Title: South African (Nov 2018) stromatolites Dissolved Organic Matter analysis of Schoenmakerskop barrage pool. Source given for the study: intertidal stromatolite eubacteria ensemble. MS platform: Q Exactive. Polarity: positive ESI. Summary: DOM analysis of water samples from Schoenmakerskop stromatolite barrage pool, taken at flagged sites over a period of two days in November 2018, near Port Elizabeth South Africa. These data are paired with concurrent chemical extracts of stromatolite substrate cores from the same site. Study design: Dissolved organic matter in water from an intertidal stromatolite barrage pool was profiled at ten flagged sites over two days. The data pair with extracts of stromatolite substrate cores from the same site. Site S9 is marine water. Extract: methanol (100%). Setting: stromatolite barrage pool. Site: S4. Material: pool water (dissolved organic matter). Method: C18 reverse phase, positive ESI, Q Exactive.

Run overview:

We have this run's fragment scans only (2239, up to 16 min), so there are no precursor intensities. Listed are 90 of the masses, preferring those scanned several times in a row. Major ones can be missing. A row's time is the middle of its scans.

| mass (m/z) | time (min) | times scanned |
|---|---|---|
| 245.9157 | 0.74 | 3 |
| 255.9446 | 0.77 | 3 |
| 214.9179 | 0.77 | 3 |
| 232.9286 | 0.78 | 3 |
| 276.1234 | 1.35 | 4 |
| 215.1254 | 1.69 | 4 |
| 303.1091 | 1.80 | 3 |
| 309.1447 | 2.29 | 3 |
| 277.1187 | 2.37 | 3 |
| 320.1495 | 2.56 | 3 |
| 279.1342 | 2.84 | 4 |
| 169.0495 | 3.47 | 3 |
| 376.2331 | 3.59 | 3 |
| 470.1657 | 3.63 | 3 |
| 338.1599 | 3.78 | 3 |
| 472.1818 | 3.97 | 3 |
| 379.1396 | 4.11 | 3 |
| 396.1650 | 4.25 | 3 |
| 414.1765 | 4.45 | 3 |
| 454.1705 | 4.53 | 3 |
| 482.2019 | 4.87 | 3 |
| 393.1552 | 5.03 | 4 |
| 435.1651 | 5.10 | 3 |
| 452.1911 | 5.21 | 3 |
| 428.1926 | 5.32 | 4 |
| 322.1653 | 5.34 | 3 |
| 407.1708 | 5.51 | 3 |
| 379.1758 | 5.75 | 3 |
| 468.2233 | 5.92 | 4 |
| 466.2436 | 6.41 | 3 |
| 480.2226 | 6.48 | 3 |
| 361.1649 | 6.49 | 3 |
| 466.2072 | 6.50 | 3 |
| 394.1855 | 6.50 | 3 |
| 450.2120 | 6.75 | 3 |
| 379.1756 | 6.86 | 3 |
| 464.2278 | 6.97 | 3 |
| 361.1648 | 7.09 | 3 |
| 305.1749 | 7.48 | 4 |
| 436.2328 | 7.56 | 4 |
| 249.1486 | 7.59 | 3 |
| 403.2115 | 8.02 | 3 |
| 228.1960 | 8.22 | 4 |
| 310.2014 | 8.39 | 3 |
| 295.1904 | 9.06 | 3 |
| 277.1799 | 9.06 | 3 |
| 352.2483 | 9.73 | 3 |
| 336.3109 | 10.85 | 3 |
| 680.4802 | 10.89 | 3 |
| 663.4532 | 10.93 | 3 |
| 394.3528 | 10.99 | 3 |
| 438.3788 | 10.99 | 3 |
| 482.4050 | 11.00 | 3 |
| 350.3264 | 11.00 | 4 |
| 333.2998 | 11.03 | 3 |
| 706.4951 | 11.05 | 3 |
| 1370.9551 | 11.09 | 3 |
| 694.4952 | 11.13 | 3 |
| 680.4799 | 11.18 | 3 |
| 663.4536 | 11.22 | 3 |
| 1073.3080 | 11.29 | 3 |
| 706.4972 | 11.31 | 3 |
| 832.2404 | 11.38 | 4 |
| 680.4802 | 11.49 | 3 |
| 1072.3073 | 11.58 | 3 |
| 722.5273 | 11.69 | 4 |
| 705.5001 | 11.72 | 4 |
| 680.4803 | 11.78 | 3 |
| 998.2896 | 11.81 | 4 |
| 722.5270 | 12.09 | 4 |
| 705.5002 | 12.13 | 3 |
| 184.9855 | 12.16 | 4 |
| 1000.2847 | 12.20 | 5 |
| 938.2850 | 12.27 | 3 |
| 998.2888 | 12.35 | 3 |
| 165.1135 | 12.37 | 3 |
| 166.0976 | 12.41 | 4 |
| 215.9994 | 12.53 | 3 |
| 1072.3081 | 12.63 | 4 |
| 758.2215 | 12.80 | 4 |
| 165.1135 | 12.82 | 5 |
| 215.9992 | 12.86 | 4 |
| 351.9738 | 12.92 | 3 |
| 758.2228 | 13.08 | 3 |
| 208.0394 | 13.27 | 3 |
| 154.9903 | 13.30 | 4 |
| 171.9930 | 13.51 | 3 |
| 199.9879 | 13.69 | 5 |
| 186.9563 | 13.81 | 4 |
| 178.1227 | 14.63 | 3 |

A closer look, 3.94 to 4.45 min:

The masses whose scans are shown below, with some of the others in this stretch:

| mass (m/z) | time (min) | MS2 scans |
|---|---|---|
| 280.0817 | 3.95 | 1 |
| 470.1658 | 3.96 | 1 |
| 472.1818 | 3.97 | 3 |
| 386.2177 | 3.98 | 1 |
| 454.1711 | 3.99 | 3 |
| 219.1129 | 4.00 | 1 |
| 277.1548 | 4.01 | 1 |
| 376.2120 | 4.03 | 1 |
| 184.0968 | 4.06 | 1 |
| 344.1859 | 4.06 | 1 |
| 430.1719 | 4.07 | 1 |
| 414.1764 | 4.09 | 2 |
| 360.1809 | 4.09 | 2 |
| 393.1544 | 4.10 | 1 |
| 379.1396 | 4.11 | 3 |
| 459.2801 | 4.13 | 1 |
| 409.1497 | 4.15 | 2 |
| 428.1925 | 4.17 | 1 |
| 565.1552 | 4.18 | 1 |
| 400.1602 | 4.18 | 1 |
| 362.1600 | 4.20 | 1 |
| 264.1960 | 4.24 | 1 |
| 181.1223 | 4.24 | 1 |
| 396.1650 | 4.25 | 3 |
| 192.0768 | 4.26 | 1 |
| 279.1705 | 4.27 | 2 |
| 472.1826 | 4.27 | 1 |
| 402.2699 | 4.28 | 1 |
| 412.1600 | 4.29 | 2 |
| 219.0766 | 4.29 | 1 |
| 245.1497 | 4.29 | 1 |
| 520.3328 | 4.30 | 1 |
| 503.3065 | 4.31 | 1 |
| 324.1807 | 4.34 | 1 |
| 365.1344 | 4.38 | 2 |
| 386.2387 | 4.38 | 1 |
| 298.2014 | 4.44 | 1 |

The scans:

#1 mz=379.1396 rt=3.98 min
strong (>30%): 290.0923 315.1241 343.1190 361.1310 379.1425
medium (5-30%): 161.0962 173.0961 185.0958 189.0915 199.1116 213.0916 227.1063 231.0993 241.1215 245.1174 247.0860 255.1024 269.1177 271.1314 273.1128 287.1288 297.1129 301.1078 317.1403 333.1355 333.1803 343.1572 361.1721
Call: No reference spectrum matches. No formula scored well. Mass differences fit 2 H2O to 343.1190, CH2O2 + H2O to 315.1241.

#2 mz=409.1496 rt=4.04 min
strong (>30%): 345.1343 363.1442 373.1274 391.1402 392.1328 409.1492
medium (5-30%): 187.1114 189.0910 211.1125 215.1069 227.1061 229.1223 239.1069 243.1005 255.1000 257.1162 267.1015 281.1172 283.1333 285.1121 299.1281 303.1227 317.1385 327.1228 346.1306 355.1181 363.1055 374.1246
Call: Composition C20H25O9+; not identified further.
Assigned peaks:
  409.1492 C20H25O9+ (precursor)
  373.1274 C20H21O7+ loss of 2 H2O
  363.1442 C19H23O7+ loss of CH2O2
  355.1181 C20H19O6+ loss of 3 H2O
  327.1228 C19H19O5+
  317.1385 C18H21O5+ loss of C2H4O4
  303.1227 C17H19O5+
  299.1281 C18H19O4+
  285.1121 C17H17O4+
  283.1333 C18H19O3+
  281.1172 C18H17O3+
  267.1015 C17H15O3+
  257.1162 C16H17O3+
  243.1005 C15H15O3+
  239.1069 C16H15O2+
  229.1223 C15H17O2+
  227.1061 C15H15O2+
  215.1069 C14H15O2+
  211.1125 C15H15O+
  189.0910 C12H13O2+
  187.1114 C13H15O+

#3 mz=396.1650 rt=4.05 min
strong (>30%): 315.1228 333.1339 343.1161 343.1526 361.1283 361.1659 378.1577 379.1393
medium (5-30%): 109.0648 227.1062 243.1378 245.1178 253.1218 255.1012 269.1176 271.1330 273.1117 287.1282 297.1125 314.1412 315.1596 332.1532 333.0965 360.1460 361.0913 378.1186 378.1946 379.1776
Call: Ion C19H26NO8+, likely [M+NH4]+ of C19H22O8; structure open.
Assigned peaks:
  379.1393 C19H23O8+ loss of NH3
  361.1283 C19H21O7+ loss of H2O + NH3
  333.1339 C18H21O6+ loss of CH5NO2
  333.0965 C17H17O7+
  315.1228 C18H19O5+
  297.1125 C18H17O4+
  287.1282 C17H19O4+
  273.1117 C16H17O4+
  271.1330 C17H19O3+
  269.1176 C17H17O3+
  255.1012 C16H15O3+
  253.1218 C17H17O2+
  245.1178 C15H17O3+
  243.1378 C16H19O2+
  227.1062 C15H15O2+
  109.0648 C7H9O+

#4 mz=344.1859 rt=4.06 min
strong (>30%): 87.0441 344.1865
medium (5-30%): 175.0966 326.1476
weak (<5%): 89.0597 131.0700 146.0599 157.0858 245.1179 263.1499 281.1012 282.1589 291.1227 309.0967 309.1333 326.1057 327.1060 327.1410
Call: Ion formula probably C20H26NO4+. A better scan would help confirm this.
Assigned peaks:
  344.1865 C20H26NO4+ (precursor)
  175.0966 C8H15O4+
  146.0599 C9H8NO+
  131.0700 C6H11O3+
  87.0441 C4H7O2+

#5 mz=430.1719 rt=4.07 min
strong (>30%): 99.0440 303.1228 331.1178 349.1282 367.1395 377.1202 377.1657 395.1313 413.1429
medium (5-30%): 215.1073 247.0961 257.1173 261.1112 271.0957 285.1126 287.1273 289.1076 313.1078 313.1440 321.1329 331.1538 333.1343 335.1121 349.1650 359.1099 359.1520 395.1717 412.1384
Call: Ion C19H28NO10+, likely [M+NH4]+ of C19H24O10; structure open.
Assigned peaks:
  367.1395 C18H23O8+ loss of CH5NO2
  349.1282 C18H21O7+
  335.1121 C17H19O7+
  331.1178 C18H19O6+
  321.1329 C17H21O6+
  313.1078 C18H17O5+
  303.1228 C17H19O5+
  289.1076 C16H17O5+
  287.1273 C17H19O4+
  285.1126 C17H17O4+
  271.0957 C16H15O4+
  261.1112 C15H17O4+
  257.1173 C16H17O3+
  247.0961 C14H15O4+
  215.1073 C14H15O2+
  99.0440 C5H7O2+

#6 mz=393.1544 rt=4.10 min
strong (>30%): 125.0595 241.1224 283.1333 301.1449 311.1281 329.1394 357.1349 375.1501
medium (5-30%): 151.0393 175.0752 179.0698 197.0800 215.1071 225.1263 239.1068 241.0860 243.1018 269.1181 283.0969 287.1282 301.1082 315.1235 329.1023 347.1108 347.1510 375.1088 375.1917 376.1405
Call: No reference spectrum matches. No formula scored well. Fragments with one fitting formula: 125.0595 C7H9O2+.

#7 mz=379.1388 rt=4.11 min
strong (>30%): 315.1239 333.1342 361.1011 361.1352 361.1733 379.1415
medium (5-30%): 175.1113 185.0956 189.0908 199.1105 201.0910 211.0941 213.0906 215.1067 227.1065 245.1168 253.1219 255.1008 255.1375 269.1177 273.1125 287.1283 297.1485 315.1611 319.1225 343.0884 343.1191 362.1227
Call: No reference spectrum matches. No formula scored well. Mass differences fit CH2O2 to 333.1342.

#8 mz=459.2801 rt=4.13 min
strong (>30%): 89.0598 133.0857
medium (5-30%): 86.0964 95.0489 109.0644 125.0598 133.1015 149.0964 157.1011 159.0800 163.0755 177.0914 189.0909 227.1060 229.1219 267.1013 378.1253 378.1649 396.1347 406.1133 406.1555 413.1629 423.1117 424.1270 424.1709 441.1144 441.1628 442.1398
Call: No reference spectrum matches. No formula scored well. Fragments with one fitting formula: 159.0800 C11H11O+, 157.1011 C12H13+, 149.0964 C10H13O+, 133.1015 C10H13+, 133.0857 C6H13O3+, 125.0598 C7H9O2+, 109.0644 C7H9O+, 95.0489 C6H7O+, 89.0598 C4H9O2+, 86.0964 C5H12N+.

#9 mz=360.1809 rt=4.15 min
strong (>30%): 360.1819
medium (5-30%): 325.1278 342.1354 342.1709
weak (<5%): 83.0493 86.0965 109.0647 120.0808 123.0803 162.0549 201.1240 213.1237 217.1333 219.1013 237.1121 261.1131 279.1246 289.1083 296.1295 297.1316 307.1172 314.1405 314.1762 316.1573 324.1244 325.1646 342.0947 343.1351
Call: Composition C20H26NO5+; not identified further. A better scan would help confirm this.
Assigned peaks:
  360.1819 C20H26NO5+ (precursor)
  342.1709 C20H24NO4+ loss of H2O
  279.1246 C18H17NO2+•
  237.1121 C13H17O4+
  219.1013 C13H15O3+
  162.0549 C9H8NO2+
  123.0803 C8H11O+
  120.0808 C8H10N+
  109.0647 C7H9O+
  86.0965 C5H12N+
  83.0493 C5H7O+

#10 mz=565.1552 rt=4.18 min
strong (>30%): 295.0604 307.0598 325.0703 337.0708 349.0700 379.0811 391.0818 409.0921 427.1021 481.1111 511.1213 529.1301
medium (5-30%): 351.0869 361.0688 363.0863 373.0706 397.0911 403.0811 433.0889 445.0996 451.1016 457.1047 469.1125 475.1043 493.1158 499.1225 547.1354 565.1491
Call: [M+H]+, C26H28O14, c1(O)ccc(-c2cc(=O)c3c(O)c(C4OCC(O)C(O)C4O)c(O)c(C4OC(CO)C(O)C(O)C4O)c3o2)cc1, Isoschaftoside [level 2] Alternative with the same formula: Schaftoside (O=c1cc(-c2ccc(O)cc2)oc2c(C3OCC(O)C(O)C3O)c(O)c(C3OC(CO)C(O)C(O)C3O)c(O)c12).
Assigned peaks:
  565.1491 C26H29O14+ (precursor)
  499.1225 C25H23O11+
  469.1125 C24H21O10+
  451.1016 C24H19O9+
  427.1021 C22H19O9+
  403.0811 C23H15O7+
  397.0911 C21H17O8+
  337.0708 C19H13O6+
  325.0703 C18H13O6+
  307.0598 C18H11O5+
  295.0604 C17H11O5+

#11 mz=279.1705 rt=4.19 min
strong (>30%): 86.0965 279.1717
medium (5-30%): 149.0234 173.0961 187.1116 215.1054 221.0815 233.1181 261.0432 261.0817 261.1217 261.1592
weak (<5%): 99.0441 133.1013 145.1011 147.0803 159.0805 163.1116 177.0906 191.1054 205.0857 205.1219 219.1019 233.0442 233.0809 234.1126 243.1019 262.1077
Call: Ion C15H23N2O3+, likely [M+H]+ of C15H22N2O3; structure open.
Assigned peaks:
  279.1717 C15H23N2O3+ (precursor)
  261.1592 C15H21N2O2+ loss of H2O
  234.1126 C13H16NO3+ loss of C2H7N
  233.1181 C14H17O3+ loss of CH6N2
  219.1019 C13H15O3+ loss of C2H8N2
  205.1219 C13H17O2+ loss of C2H6N2O
  205.0857 C12H13O3+ loss of C3H10N2
  187.1116 C13H15O+ loss of C2H8N2O2
  177.0906 C11H13O2+
  173.0961 C12H13O+
  163.1116 C11H15O+
  159.0805 C11H11O+
  149.0234 C8H5O3+
  147.0803 C10H11O+
  145.1011 C11H13+
  133.1013 C10H13+
  99.0441 C5H7O2+
  86.0965 C5H12N+
Structure candidates for C15H22N2O3 [M+H]+, most likely first:
  tolycaine, CCN(CC)CC(=O)Nc1c(C)cccc1C(=O)OC, p=0.40
  something else, p=0.60

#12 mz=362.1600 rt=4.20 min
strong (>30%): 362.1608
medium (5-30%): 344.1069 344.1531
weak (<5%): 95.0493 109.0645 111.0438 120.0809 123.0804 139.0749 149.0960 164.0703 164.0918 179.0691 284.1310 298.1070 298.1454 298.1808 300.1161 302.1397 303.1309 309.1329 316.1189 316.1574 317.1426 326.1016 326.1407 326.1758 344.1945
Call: Ion formula probably C19H24NO6+. A better scan would help confirm this.

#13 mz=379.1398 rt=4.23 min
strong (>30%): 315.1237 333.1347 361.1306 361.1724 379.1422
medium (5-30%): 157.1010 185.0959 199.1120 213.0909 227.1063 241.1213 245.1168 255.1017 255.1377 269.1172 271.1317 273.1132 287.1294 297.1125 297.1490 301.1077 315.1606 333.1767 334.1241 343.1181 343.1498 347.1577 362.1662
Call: Composition C19H23O8+; not identified further.
Assigned peaks:
  379.1422 C19H23O8+ (precursor)
  343.1181 C19H19O6+ loss of 2 H2O
  301.1077 C17H17O5+ loss of C2H6O3
  297.1125 C18H17O4+
  269.1172 C17H17O3+
  255.1377 C17H19O2+
  255.1017 C16H15O3+
  245.1168 C15H17O3+
  241.1213 C16H17O2+
  227.1063 C15H15O2+
  213.0909 C14H13O2+
  199.1120 C14H15O+
  185.0959 C13H13O+
  157.1010 C12H13+

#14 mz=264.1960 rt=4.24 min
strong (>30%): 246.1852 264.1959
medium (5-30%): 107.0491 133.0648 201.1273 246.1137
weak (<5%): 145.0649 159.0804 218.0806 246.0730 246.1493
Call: Likely Desvenlafaxine, CN(C)CC(c1ccc(O)cc1)C1(O)CCCCC1 (C16H25NO2, [M+H]+).
Assigned peaks:
  264.1959 C16H26NO2+ (precursor)
  246.1852 C16H24NO+ loss of H2O
  201.1273 C14H17O+
  145.0649 C10H9O+
  133.0648 C9H9O+
  107.0491 C7H7O+
Structure candidates for C16H25NO2 [M+H]+, most likely first:
  Desvenlafaxine, CN(C)CC(c1ccc(O)cc1)C1(O)CCCCC1, p=0.75
  something else, p=0.25

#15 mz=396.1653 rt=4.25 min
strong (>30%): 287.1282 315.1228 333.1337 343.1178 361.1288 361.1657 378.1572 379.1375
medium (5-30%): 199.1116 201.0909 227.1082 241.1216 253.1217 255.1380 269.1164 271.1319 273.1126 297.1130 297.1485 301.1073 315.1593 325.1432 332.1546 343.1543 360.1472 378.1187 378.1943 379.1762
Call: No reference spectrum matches. Tentative formulas, best first: C19H26NO8+, score 0.94. If C19H26NO8+: assigned product ions: 379.1375 C19H23O8+, 361.1288 C19H21O7+, 343.1178 C19H19O6+, 333.1337 C18H21O6+, 315.1228 C18H19O5+, 301.1073 C17H17O5+, 297.1130 C18H17O4+, 287.1282 C17H19O4+, 273.1126 C16H17O4+, 271.1319 C17H19O3+, 269.1164 C17H17O3+, 255.1380 C17H19O2+, 253.1217 C17H17O2+, 241.1216 C16H17O2+, 201.0909 C13H13O2+, 199.1116 C14H15O+. Mass differences fit NH3 to 379.1375, H2O + NH3 to 361.1288.

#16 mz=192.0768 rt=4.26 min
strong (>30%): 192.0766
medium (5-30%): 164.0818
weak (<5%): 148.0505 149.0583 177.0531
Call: Ion C9H10N3O2+, likely [M+H]+ of C9H9N3O2; structure open.
Assigned peaks:
  192.0766 C9H10N3O2+ (precursor)
  177.0531 C8H7N3O2+•
  164.0818 C8H10N3O+ loss of CO
  149.0583 C7H7N3O+•
  148.0505 C7H6N3O+ loss of C2H4O

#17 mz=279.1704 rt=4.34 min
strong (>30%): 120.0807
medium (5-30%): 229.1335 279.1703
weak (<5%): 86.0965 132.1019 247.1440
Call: [M+H]+ of C15H22N2O3; a weak lead is H-Phe-Leu-OH, CC(C)CC(NC(=O)C(N)Cc1ccccc1)C(=O)O or something close to it.
Assigned peaks:
  279.1703 C15H23N2O3+ (precursor)
  229.1335 C14H17N2O+
  120.0807 C8H10N+

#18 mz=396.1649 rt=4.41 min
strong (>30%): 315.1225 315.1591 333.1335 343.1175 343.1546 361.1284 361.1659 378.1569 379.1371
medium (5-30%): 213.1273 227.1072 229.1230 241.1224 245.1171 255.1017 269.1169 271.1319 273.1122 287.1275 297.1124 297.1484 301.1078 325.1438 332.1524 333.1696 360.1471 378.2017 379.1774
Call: Ion C19H26NO8+, likely [M+NH4]+ of C19H22O8; structure open.
Assigned peaks:
  361.1284 C19H21O7+ loss of H2O + NH3
  343.1175 C19H19O6+ loss of 2 H2O + NH3
  333.1335 C18H21O6+ loss of CH5NO2
  315.1225 C18H19O5+
  301.1078 C17H17O5+
  297.1124 C18H17O4+
  287.1275 C17H19O4+
  273.1122 C16H17O4+
  271.1319 C17H19O3+
  269.1169 C17H17O3+
  255.1017 C16H15O3+
  245.1171 C15H17O3+
  241.1224 C16H17O2+
  229.1230 C15H17O2+
  227.1072 C15H15O2+
  213.1273 C15H17O+

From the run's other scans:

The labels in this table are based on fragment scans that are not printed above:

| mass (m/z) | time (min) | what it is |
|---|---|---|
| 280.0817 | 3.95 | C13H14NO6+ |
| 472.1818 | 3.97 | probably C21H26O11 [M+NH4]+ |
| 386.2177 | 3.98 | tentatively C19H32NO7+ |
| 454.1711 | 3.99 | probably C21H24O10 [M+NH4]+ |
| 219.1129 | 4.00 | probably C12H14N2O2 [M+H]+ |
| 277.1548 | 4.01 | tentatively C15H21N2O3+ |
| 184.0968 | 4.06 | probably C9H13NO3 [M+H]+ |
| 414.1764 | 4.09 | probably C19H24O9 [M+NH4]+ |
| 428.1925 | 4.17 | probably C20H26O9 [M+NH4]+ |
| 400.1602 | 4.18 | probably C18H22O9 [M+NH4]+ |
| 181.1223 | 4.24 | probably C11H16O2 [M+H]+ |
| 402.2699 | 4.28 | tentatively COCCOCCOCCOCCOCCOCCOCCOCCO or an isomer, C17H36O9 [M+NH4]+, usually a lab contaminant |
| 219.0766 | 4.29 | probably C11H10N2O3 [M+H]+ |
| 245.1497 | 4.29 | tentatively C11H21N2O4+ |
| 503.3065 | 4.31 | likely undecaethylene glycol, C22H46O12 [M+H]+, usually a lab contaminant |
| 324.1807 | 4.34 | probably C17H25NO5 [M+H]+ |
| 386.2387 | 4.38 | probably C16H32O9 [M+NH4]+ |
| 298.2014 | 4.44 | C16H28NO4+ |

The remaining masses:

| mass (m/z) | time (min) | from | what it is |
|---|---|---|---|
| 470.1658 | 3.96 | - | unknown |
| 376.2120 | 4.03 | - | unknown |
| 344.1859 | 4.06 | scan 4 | tentatively C20H26NO4+ |
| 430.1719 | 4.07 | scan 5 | probably C19H24O10 [M+NH4]+ |
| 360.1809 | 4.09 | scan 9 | probably C20H26NO5+ |
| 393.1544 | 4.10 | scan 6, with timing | probably [M+H-H2O]+ of the molecule that gives 428.1925 (C20H26O9) |
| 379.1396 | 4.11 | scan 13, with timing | probably [M+H-H2O]+ of the molecule that gives 414.1764 (C19H24O9) |
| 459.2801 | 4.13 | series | probably an ethoxylated polymer, in a series 44.026 Da apart in neutral mass |
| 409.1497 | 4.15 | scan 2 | C20H25O9+ |
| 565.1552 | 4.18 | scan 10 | putatively Isoschaftoside or an isomer, C26H28O14 [M+H]+ |
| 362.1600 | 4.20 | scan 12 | tentatively C19H24NO6+ |
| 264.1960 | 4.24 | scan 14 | likely Desvenlafaxine, C16H25NO2 [M+H]+ |
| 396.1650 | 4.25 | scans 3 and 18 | probably C19H22O8 [M+NH4]+ |
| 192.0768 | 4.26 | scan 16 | probably C9H9N3O2 [M+H]+ |
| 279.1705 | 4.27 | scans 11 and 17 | tentatively H-Phe-Leu-OH or an isomer, C15H22N2O3 [M+H]+ |
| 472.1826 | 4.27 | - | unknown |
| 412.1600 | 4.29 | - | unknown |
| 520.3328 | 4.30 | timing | probably [M+NH4]+ of the molecule that gives 503.3065 (likely undecaethylene glycol), usually a lab contaminant |
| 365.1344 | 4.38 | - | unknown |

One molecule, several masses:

- At 4.09 min, 2 masses probably come from one molecule, C19H24O9: 414.1764 [M+NH4]+ and 379.1396 [M+H-H2O]+.
- At 4.17 min, 2 masses probably come from one molecule, C20H26O9: 428.1925 [M+NH4]+ and 393.1544 [M+H-H2O]+.
- At 4.31 min, 2 masses probably come from one molecule, likely undecaethylene glycol (C22H46O12), usually a lab contaminant: 503.3065 [M+H]+ and 520.3328 [M+NH4]+.